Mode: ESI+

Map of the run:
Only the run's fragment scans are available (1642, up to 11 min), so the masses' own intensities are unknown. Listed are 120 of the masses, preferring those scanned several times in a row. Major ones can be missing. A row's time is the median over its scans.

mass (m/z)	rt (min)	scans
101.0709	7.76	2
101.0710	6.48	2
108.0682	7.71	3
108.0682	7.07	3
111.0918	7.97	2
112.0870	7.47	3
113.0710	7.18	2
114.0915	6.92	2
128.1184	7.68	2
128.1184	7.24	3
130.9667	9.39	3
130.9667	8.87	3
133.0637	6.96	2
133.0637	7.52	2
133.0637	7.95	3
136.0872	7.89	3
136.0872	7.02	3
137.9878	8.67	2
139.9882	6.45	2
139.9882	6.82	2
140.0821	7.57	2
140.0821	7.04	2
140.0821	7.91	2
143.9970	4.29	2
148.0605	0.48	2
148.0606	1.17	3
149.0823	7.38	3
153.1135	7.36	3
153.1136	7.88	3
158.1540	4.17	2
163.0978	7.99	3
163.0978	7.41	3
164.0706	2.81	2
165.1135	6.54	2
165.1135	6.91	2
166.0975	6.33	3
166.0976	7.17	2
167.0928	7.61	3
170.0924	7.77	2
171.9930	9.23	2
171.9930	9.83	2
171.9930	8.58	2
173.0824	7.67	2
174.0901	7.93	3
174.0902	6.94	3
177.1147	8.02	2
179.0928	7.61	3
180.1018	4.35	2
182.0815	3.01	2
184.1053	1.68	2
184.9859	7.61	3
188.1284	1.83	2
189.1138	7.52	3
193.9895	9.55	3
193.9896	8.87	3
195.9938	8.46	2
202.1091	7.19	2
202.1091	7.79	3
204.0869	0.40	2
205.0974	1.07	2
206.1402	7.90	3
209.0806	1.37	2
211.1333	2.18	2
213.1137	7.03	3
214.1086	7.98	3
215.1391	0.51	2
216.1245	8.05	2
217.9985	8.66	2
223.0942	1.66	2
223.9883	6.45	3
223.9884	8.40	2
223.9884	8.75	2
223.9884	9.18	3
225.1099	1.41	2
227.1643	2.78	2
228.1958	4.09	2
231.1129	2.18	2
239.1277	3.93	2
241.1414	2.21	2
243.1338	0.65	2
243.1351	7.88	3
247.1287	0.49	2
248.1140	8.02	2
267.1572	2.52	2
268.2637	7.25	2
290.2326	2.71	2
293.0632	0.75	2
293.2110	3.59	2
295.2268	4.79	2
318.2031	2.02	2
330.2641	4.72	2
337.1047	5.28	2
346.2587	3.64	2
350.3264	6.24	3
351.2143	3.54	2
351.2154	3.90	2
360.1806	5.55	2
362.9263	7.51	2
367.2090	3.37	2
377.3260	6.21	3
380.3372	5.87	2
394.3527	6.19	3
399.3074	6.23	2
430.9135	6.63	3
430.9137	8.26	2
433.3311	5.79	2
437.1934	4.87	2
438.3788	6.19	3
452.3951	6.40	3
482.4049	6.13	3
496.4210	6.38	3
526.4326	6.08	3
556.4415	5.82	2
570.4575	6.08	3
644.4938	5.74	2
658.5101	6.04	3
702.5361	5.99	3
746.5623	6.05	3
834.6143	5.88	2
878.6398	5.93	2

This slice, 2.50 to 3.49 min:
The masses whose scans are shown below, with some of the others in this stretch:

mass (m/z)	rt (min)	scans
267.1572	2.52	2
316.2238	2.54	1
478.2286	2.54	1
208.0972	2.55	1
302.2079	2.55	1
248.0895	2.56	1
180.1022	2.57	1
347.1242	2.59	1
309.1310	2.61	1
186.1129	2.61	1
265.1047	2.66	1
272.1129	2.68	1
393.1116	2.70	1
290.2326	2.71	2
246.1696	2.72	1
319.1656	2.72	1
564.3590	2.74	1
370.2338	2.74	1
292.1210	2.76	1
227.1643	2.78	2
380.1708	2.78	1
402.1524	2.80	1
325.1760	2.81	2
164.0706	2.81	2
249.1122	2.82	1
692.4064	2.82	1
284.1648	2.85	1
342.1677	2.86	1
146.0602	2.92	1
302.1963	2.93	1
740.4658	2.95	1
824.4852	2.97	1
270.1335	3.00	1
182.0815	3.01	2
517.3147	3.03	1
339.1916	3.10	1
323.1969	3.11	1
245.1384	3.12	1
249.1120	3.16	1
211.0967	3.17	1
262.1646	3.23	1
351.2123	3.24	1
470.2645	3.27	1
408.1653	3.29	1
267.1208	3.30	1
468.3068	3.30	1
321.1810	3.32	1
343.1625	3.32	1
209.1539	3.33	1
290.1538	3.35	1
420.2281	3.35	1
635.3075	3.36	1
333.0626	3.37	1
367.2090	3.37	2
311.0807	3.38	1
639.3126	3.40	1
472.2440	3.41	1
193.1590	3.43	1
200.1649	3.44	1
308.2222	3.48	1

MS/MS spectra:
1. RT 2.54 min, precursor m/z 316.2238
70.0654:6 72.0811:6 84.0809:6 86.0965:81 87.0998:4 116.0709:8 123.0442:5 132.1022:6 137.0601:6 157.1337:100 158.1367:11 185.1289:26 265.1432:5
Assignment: Ion C15H30N3O4+, likely [M+H]+ of C15H29N3O4; structure open. (p = 0.97).
Ranked candidates for C15H29N3O4 [M+H]+: Ala-Ile-Ile, CCC(C)C(NC(=O)C(NC(=O)C(C)N)C(C)CC)C(=O)O: 0.08 | Ala-Ile-Leu, CCC(C)C(NC(=O)C(C)N)C(=O)NC(CC(C)C)C(=O)O: 0.06 | Ala-Leu-Ile, CCC(C)C(NC(=O)C(CC(C)C)NC(=O)C(C)N)C(=O)O: 0.05 | Ala-Leu-Leu, CC(C)CC(NC(=O)C(CC(C)C)NC(=O)C(C)N)C(=O)O: 0.03 | something else: 0.78
Peak assignments: 70.0654 C4H8N+ | 72.0811 C4H10N+ | 84.0809 C5H10N+ | 86.0965 C5H12N+ | 116.0709 C5H10NO2+ | 123.0442 C7H7O2+ | 132.1022 C6H14NO2+ | 137.0601 C8H9O2+ | 157.1337 C8H17N2O+ | 185.1289 C9H17N2O2+

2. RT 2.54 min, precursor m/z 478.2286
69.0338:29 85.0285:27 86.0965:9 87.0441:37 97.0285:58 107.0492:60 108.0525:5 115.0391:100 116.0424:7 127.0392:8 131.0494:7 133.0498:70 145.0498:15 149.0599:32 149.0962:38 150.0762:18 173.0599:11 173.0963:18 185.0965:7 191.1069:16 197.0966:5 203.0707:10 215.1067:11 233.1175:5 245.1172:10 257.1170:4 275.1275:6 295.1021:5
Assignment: Composition C21H36NO11+; not identified further. (p = 1.00). Class: Fatty Acyls.
Peak assignments: 69.0338 C4H5O+ | 85.0285 C4H5O2+ | 87.0441 C4H7O2+ | 97.0285 C5H5O2+ | 107.0492 C7H7O+ | 115.0391 C5H7O3+ | 127.0392 C6H7O3+ | 131.0494 C9H7O+ | 133.0498 C5H9O4+ | 145.0498 C6H9O4+ | 149.0599 C9H9O2+ | 149.0962 C10H13O+ | 150.0762 C5H12NO4+ | 173.0599 C11H9O2+ | 173.0963 C12H13O+ | 185.0965 C13H13O+ | 191.1069 C12H15O2+ | 197.0966 C14H13O+ | 203.0707 C12H11O3+ | 215.1067 C14H15O2+ | 233.1175 C14H17O3+ | 245.1172 C15H17O3+ | 257.1170 C16H17O3+ | 295.1021 C11H19O9+

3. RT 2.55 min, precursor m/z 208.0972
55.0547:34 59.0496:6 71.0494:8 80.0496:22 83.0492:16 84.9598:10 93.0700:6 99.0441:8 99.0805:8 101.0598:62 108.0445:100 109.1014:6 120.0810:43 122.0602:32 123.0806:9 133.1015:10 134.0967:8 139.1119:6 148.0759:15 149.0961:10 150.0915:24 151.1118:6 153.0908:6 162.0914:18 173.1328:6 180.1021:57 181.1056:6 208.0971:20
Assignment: Composition C11H14NO3+; not identified further. (p = 0.93).
Peak assignments: 55.0547 C4H7+ | 59.0496 C3H7O+ | 71.0494 C4H7O+ | 80.0496 C5H6N+ | 83.0492 C5H7O+ | 93.0700 C7H9+ | 99.0441 C5H7O2+ | 99.0805 C6H11O+ | 101.0598 C5H9O2+ | 108.0445 C6H6NO+ | 109.1014 C8H13+ | 120.0810 C8H10N+ | 122.0602 C7H8NO+ | 123.0806 C8H11O+ | 133.1015 C10H13+ | 134.0967 C9H12N+ | 148.0759 C9H10NO+ | 149.0961 C10H13O+ | 150.0915 C9H12NO+ | 153.0908 C9H13O2+ | 162.0914 C10H12NO+ | 180.1021 C10H14NO2+ | 208.0971 precursor

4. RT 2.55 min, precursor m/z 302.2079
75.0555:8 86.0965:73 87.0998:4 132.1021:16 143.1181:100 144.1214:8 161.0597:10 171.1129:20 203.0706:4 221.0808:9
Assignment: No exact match. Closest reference: ValylIsoleucine, CCC(C)C(NC(=O)C(N)C(C)C)C(=O)O ([M+H]+ 231.1703), shifted by +71.0371 (+C3H5NO). That gives C14H27N3O4 ([M+H]+). The formula is firmer than the structure.
Peak assignments: 86.0965 C5H12N+ | 132.1021 C6H14NO2+ | 143.1181 C7H15N2O+

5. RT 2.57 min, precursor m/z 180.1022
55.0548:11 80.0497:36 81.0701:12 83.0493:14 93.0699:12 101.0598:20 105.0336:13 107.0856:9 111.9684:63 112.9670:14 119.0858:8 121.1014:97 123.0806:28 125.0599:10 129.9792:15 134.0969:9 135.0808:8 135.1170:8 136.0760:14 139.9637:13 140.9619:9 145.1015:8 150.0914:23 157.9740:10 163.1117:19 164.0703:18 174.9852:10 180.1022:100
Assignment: Composition C10H14NO2+; not identified further. (p = 0.93).
Ranked candidates for C10H14NO2 [M]+: carboxybutylpyridinium, O=C(O)CCCC[n+]1ccccc1: 0.17 | something else: 0.83
Peak assignments: 55.0548 C4H7+ | 80.0497 C5H6N+ | 81.0701 C6H9+ | 83.0493 C5H7O+ | 93.0699 C7H9+ | 101.0598 C5H9O2+ | 105.0336 C7H5O+ | 107.0856 C8H11+ | 119.0858 C9H11+ | 121.1014 C9H13+ | 123.0806 C8H11O+ | 125.0599 C7H9O2+ | 134.0969 C9H12N+ | 135.0808 C9H11O+ | 136.0760 C8H10NO+ | 150.0914 C9H12NO+ | 164.0703 C9H10NO2+ | 180.1022 precursor

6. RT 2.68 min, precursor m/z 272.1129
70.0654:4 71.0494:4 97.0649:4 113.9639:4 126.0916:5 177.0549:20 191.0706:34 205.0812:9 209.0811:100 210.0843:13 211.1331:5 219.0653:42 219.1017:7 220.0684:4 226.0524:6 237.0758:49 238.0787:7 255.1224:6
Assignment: Ion C12H18NO6+, likely [M+NH4]+ of C12H14O6; structure open. (p = 0.95).
Peak assignments: 71.0494 C4H7O+ | 97.0649 C6H9O+ | 177.0549 C10H9O3+ | 191.0706 C11H11O3+ | 209.0811 C11H13O4+ | 219.0653 C12H11O4+ | 237.0758 C12H13O5+

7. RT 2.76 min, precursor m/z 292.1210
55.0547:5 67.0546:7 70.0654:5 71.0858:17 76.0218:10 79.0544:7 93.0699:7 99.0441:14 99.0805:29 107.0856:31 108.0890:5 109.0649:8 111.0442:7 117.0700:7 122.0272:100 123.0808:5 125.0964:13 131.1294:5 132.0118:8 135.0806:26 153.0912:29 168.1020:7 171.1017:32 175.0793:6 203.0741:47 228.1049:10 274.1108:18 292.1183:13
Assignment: Ion C12H22NO5S+, likely [M+H]+ of C12H21NO5S; structure open. (p = 0.97). Class: Carboxylic acids and derivatives.
Peak assignments: 55.0547 C4H7+ | 67.0546 C5H7+ | 70.0654 C4H8N+ | 71.0858 C5H11+ | 76.0218 C2H6NS+ | 79.0544 C6H7+ | 93.0699 C7H9+ | 99.0441 C5H7O2+ | 99.0805 C6H11O+ | 107.0856 C8H11+ | 109.0649 C7H9O+ | 111.0442 C6H7O2+ | 117.0700 C9H9+ | 122.0272 C3H8NO2S+ | 123.0808 C8H11O+ | 125.0964 C8H13O+ | 132.0118 C4H6NO2S+ | 135.0806 C9H11O+ | 153.0912 C9H13O2+ | 168.1020 C9H14NO2+ | 171.1017 C9H15O3+ | 175.0793 C8H15O2S+ | 203.0741 C9H15O3S+ | 228.1049 C11H18NO2S+ | 274.1108 C12H20NO4S+ | 292.1183 precursor

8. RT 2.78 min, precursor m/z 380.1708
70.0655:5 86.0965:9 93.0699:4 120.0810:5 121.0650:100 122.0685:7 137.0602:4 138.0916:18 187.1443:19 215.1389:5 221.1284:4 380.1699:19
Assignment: Ion formula probably C19H26NO7+. (p = 0.88).
Peak assignments: 70.0655 C4H8N+ | 86.0965 C5H12N+ | 93.0699 C7H9+ | 120.0810 C8H10N+ | 121.0650 C8H9O+ | 137.0602 C8H9O2+ | 138.0916 C8H12NO+ | 380.1699 precursor

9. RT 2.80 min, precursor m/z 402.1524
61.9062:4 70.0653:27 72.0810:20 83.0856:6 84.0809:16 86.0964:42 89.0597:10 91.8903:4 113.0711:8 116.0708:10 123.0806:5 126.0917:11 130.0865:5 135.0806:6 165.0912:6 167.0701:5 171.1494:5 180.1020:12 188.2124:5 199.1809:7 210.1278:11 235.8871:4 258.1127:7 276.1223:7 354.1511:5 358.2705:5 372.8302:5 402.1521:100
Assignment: Ion formula probably C19H25NNaO7+. Another ion of the same compound would help confirm this. (p = 0.86).
Peak assignments: 70.0653 C4H8N+ | 72.0810 C4H10N+ | 83.0856 C6H11+ | 84.0809 C5H10N+ | 86.0964 C5H12N+ | 89.0597 C4H9O2+ | 116.0708 C5H10NO2+ | 123.0806 C8H11O+ | 126.0917 C7H12NO+ | 130.0865 C6H12NO2+ | 135.0806 C9H11O+ | 165.0912 C10H13O2+ | 167.0701 C9H11O3+ | 180.1020 C10H14NO2+ | 210.1278 C15H16N+ | 258.1127 C15H16NO3+ | 402.1521 precursor

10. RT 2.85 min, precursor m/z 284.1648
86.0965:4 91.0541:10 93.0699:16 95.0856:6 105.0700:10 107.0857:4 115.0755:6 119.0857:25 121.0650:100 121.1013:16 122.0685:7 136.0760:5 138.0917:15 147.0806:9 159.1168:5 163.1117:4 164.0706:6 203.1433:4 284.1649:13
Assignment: [M+H]+ of C18H21NO2. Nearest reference: FA 10:4 amide of tyramine; the fit is partial. The chain is known only by its carbons and double bonds. Class: N-acyl amide.
Peak assignments: 86.0965 C5H12N+ | 91.0541 C7H7+ | 93.0699 C7H9+ | 95.0856 C7H11+ | 105.0700 C8H9+ | 107.0857 C8H11+ | 115.0755 C6H11O2+ | 119.0857 C9H11+ | 121.0650 C8H9O+ | 121.1013 C9H13+ | 136.0760 C8H10NO+ | 138.0917 C8H12NO+ | 147.0806 C10H11O+ | 159.1168 C12H15+ | 164.0706 C9H10NO2+ | 203.1433 C14H19O+ | 284.1649 precursor

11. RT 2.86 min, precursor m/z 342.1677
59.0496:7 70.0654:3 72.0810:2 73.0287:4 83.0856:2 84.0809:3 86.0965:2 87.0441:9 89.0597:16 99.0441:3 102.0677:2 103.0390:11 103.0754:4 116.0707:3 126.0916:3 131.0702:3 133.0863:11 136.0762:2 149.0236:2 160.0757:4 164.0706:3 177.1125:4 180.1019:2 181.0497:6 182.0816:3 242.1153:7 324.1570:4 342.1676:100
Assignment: Ion formula probably C18H25NNaO4+. Another ion of the same compound would help confirm this. (p = 0.62).
Peak assignments: 59.0496 C3H7O+ | 70.0654 C4H8N+ | 72.0810 C4H10N+ | 73.0287 C3H5O2+ | 83.0856 C6H11+ | 84.0809 C5H10N+ | 86.0965 C5H12N+ | 87.0441 C4H7O2+ | 99.0441 C5H7O2+ | 103.0390 C4H7O3+ | 103.0754 C5H11O2+ | 116.0707 C5H10NO2+ | 126.0916 C7H12NO+ | 131.0702 C6H11O3+ | 136.0762 C8H10NO+ | 149.0236 C8H5O3+ | 160.0757 C10H10NO+ | 164.0706 C9H10NO2+ | 180.1019 C10H14NO2+ | 181.0497 C9H9O4+ | 182.0816 C9H12NO3+ | 242.1153 C13H17NNaO2+ | 324.1570 C18H23NNaO3+ | 342.1676 precursor

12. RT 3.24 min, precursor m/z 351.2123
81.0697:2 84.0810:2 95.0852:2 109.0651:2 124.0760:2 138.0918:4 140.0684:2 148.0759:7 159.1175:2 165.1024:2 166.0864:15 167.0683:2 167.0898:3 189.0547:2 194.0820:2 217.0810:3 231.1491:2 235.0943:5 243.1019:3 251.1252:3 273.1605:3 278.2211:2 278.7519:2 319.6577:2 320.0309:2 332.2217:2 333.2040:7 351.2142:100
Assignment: By mass alone: 138.0918 C8H12NO+, 124.0760 C7H10NO+, 109.0651 C7H9O+, 95.0852 C7H11+, 84.0810 C5H10N+, 81.0697 C6H9+.

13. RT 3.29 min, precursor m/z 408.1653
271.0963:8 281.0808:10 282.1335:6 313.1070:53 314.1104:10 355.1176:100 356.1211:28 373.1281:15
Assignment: Tentatively COc1cc(CCC(=O)O)cc(-c2cc(CCC(=O)O)cc(OC)c2O)c1O (C20H22O8, [M+NH4]+). (p = 0.64). Class: Phenylpropanoic acids.
Ranked candidates for C20H22O8 [M+NH4]+: COc1cc(CCC(=O)O)cc(-c2cc(CCC(=O)O)cc(OC)c2O)c1O: 0.64 | something else: 0.36
Peak assignments: 271.0963 C16H15O4+ | 281.0808 C17H13O4+ | 282.1335 C14H20NO5+ | 313.1070 C18H17O5+ | 355.1176 C20H19O6+ | 373.1281 C20H21O7+

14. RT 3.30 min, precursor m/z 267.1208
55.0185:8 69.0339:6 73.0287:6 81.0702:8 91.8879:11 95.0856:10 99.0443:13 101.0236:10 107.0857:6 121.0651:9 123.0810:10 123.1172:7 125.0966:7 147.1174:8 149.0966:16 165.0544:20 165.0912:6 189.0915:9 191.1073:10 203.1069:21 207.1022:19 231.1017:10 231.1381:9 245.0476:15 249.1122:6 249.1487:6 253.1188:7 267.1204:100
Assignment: Ion C12H20NaO5+, likely [M+Na]+ of C12H20O5; structure open. A better scan would help confirm this. (p = 0.74).
Peak assignments: 55.0185 C3H3O+ | 69.0339 C4H5O+ | 73.0287 C3H5O2+ | 81.0702 C6H9+ | 95.0856 C7H11+ | 99.0443 C5H7O2+ | 101.0236 C4H5O3+ | 107.0857 C8H11+ | 121.0651 C8H9O+ | 123.0810 C8H11O+ | 123.1172 C9H15+ | 125.0966 C8H13O+ | 147.1174 C11H15+ | 149.0966 C10H13O+ | 165.0544 C9H9O3+ | 165.0912 C10H13O2+ | 189.0915 C12H13O2+ | 191.1073 C12H15O2+ | 207.1022 C12H15O3+ | 267.1204 precursor

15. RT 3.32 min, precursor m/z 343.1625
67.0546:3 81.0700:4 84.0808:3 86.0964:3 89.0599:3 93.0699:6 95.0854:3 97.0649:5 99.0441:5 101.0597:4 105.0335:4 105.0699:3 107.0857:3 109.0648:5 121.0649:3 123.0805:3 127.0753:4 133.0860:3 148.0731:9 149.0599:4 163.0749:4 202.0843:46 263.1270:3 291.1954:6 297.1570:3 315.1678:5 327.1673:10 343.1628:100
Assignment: Ion C17H24N2NaO4+, likely [M+Na]+ of C17H24N2O4; structure open. A better scan would help confirm this. (p = 0.82).
Ranked candidates for C17H24N2O4 [M+Na]+: COC(=O)C(Cc1ccccc1)NC(=O)C(CC(C)C)NC=O: 0.22 | 5-formamido-6-oxo-6-(4-phenylbutylamino)hexanoic acid, O=CNC(CCCC(=O)O)C(=O)NCCCCc1ccccc1: 0.03 | something else: 0.75
Peak assignments: 67.0546 C5H7+ | 81.0700 C6H9+ | 84.0808 C5H10N+ | 86.0964 C5H12N+ | 93.0699 C7H9+ | 95.0854 C7H11+ | 97.0649 C6H9O+ | 99.0441 C5H7O2+ | 101.0597 C5H9O2+ | 105.0335 C7H5O+ | 105.0699 C8H9+ | 107.0857 C8H11+ | 109.0648 C7H9O+ | 121.0649 C8H9O+ | 123.0805 C8H11O+ | 127.0753 C7H11O2+ | 148.0731 C7H11NNaO+ | 149.0599 C9H9O2+ | 163.0749 C10H11O2+ | 202.0843 C10H13NNaO2+ | 297.1570 C16H22N2NaO2+ | 315.1678 C16H24N2NaO3+ | 343.1628 precursor

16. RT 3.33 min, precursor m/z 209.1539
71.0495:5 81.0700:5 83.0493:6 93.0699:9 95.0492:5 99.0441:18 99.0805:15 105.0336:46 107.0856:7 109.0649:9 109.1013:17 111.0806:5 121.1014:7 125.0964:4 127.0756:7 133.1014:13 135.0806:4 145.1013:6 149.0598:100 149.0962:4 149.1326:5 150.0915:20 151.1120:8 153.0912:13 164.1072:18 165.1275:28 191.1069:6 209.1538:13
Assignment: Ion C13H21O2+, likely [M+H]+ of C13H20O2; structure open. (p = 0.89).
Peak assignments: 71.0495 C4H7O+ | 81.0700 C6H9+ | 83.0493 C5H7O+ | 93.0699 C7H9+ | 95.0492 C6H7O+ | 99.0441 C5H7O2+ | 99.0805 C6H11O+ | 105.0336 C7H5O+ | 107.0856 C8H11+ | 109.0649 C7H9O+ | 109.1013 C8H13+ | 111.0806 C7H11O+ | 121.1014 C9H13+ | 125.0964 C8H13O+ | 127.0756 C7H11O2+ | 133.1014 C10H13+ | 135.0806 C9H11O+ | 145.1013 C11H13+ | 149.0962 C10H13O+ | 149.1326 C11H17+ | 151.1120 C10H15O+ | 153.0912 C9H13O2+ | 165.1275 C11H17O+ | 209.1538 precursor

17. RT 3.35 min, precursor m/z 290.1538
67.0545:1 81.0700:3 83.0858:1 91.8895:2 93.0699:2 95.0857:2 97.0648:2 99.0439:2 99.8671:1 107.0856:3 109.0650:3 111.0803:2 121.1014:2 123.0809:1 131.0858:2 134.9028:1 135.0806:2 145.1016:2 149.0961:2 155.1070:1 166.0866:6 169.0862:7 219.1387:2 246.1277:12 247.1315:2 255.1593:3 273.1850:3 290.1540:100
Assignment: By mass alone: 169.0862 C9H13O3+, 155.1070 C9H15O2+, 145.1016 C11H13+, 131.0858 C10H11+, 123.0809 C8H11O+, 121.1014 C9H13+, 111.0803 C7H11O+, 109.0650 C7H9O+, 107.0856 C8H11+, 99.0439 C5H7O2+, 97.0648 C6H9O+, 95.0857 C7H11+, 93.0699 C7H9+, 83.0858 C6H11+, 81.0700 C6H9+, 67.0545 C5H7+.

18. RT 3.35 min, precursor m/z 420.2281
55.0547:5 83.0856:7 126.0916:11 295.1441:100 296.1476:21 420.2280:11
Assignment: Ion C25H30N3O3+, likely [M+H]+ of C25H29N3O3; structure open. (p = 0.70).
Peak assignments: 55.0547 C4H7+ | 83.0856 C6H11+ | 126.0916 C7H12NO+ | 295.1441 C18H19N2O2+ | 420.2280 precursor

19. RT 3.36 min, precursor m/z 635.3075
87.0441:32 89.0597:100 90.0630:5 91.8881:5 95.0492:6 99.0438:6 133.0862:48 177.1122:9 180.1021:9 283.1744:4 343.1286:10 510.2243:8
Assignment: Ion C34H43N4O8+, likely [M+H]+ of C34H42N4O8; structure open. (p = 0.90). Class: Tetrapyrroles and derivatives. A better scan would help confirm this.
Peak assignments: 87.0441 C4H7O2+ | 95.0492 C6H7O+ | 99.0438 C5H7O2+ | 180.1021 C10H14NO2+ | 343.1286 C18H19N2O5+ | 510.2243 C27H32N3O7+

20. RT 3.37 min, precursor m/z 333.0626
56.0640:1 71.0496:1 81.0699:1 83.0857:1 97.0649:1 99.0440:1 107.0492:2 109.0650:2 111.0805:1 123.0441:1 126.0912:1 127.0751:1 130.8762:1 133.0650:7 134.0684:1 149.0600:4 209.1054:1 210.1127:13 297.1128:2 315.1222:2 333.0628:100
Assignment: Composition C12H14N4NaO4S+; not identified further. (p = 0.98). Class: Benzene and substituted derivatives. Another ion of the same compound would help confirm this.
Peak assignments: 71.0496 C4H7O+ | 81.0699 C6H9+ | 83.0857 C6H11+ | 97.0649 C6H9O+ | 99.0440 C5H7O2+ | 107.0492 C7H7O+ | 109.0650 C7H9O+ | 111.0805 C7H11O+ | 123.0441 C7H7O2+ | 126.0912 C7H12NO+ | 127.0751 C7H11O2+ | 133.0650 C9H9O+ | 149.0600 C9H9O2+ | 333.0628 precursor

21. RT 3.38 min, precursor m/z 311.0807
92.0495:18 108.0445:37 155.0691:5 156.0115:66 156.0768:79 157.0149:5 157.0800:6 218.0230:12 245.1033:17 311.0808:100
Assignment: C12H14N4O4S, seen as [M+H]+. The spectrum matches Sulfadimethoxine, O(C)c1cc(NS(=O)(=O)c2ccc(N)cc2)nc(OC)n1 (MSI level 2). The isomer Sulfadoxine (COc1ncnc(NS(=O)(=O)c2ccc(N)cc2)c1OC) fits about as well. Compound class: Benzenoids / Benzene and substituted derivatives.
Peak assignments: 92.0495 C6H6N+ | 108.0445 C6H6NO+ | 156.0115 C6H6NO2S+ | 156.0768 C6H10N3O2+ | 218.0230 C6H8N3O4S+ | 245.1033 C12H13N4O2+ | 311.0808 precursor

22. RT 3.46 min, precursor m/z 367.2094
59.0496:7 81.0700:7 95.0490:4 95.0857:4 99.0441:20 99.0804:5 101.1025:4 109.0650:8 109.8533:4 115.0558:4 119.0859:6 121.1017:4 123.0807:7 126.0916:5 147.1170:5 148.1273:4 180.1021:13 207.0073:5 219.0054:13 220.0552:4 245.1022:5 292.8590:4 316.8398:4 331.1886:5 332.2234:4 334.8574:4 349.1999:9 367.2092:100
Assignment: Ion formula probably C18H32NaO6+. A better scan would help confirm this. (p = 0.89).
Peak assignments: 59.0496 C3H7O+ | 81.0700 C6H9+ | 95.0490 C6H7O+ | 95.0857 C7H11+ | 99.0441 C5H7O2+ | 99.0804 C6H11O+ | 109.0650 C7H9O+ | 119.0859 C9H11+ | 121.1017 C9H13+ | 123.0807 C8H11O+ | 147.1170 C11H15+ | 245.1022 C11H17O6+ | 349.1999 C18H30NaO5+ | 367.2092 precursor

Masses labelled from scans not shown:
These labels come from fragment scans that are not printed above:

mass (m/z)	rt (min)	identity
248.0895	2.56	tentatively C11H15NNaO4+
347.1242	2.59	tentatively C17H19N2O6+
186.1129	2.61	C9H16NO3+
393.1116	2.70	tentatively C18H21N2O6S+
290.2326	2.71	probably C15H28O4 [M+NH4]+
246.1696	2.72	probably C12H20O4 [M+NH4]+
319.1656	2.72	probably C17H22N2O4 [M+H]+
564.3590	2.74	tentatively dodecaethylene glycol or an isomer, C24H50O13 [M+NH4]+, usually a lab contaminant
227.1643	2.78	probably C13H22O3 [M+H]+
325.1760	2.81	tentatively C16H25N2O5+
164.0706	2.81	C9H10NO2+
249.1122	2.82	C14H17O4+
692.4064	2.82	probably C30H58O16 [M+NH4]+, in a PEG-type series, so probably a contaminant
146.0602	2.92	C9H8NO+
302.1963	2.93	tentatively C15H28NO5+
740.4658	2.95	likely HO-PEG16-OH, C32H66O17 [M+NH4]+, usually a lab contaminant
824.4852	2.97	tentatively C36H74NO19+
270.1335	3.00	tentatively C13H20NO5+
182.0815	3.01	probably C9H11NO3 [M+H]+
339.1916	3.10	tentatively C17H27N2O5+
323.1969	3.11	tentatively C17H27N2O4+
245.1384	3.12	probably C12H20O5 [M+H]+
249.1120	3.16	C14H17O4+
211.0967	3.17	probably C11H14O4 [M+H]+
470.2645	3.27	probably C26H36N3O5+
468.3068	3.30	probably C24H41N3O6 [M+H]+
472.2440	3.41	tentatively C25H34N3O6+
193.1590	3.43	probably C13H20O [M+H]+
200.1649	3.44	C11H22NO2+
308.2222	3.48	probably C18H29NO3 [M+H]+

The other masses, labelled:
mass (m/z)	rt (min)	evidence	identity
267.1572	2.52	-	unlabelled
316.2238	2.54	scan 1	probably C15H29N3O4 [M+H]+
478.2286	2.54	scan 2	C21H36NO11+
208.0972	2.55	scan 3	C11H14NO3+
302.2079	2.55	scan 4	probably C14H27N3O4 [M+H]+
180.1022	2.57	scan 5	C10H14NO2+
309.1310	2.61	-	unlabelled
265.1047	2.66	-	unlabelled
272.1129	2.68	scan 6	probably C12H14O6 [M+NH4]+
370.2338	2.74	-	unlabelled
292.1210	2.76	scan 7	probably C12H21NO5S [M+H]+
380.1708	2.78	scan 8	tentatively C19H26NO7+
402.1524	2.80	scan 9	tentatively C19H25NNaO7+
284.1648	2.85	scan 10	tentatively FA 10:4 amide of tyramine or an isomer, C18H21NO2 [M+H]+
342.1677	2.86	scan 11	tentatively C18H25NNaO4+
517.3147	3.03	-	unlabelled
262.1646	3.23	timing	probably [M+NH4]+ of the molecule that gives 267.1208 (C12H20O5)
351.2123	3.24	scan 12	unlabelled
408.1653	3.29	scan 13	tentatively COc1cc(CCC(=O)O)cc(-c2cc(CCC(=O)O)cc(OC)c2O)c1O, C20H22O8 [M+NH4]+
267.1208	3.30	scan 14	probably C12H20O5 [M+Na]+
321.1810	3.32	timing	probably [M+H]+ of the molecule that gives 343.1625 (C17H24N2O4)
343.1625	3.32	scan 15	probably C17H24N2O4 [M+Na]+
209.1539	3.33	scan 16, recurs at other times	probably C13H20O2 [M+H]+ (perhaps background, or a peak's tail)
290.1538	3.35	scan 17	unlabelled
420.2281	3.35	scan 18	probably C25H29N3O3 [M+H]+
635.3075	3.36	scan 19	probably C34H42N4O8 [M+H]+
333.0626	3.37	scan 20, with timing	probably [M+Na]+ of the molecule that gives 311.0807 (putatively Sulfadimethoxine or an isomer), often an added standard
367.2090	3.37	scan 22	tentatively C18H32NaO6+
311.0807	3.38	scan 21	putatively Sulfadimethoxine or an isomer, C12H14N4O4S [M+H]+, often an added standard
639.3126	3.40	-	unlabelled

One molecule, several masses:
- At 3.30 min, 2 masses probably come from one molecule, C12H20O5: 267.1208 [M+Na]+ and 262.1646 [M+NH4]+.
- At 3.32 min, 2 masses probably come from one molecule, C17H24N2O4: 343.1625 [M+Na]+ and 321.1810 [M+H]+.
- At 3.38 min, 2 masses probably come from one molecule, putatively Sulfadimethoxine or an isomer (C12H14N4O4S), often an added standard: 311.0807 [M+H]+ and 333.0626 [M+Na]+.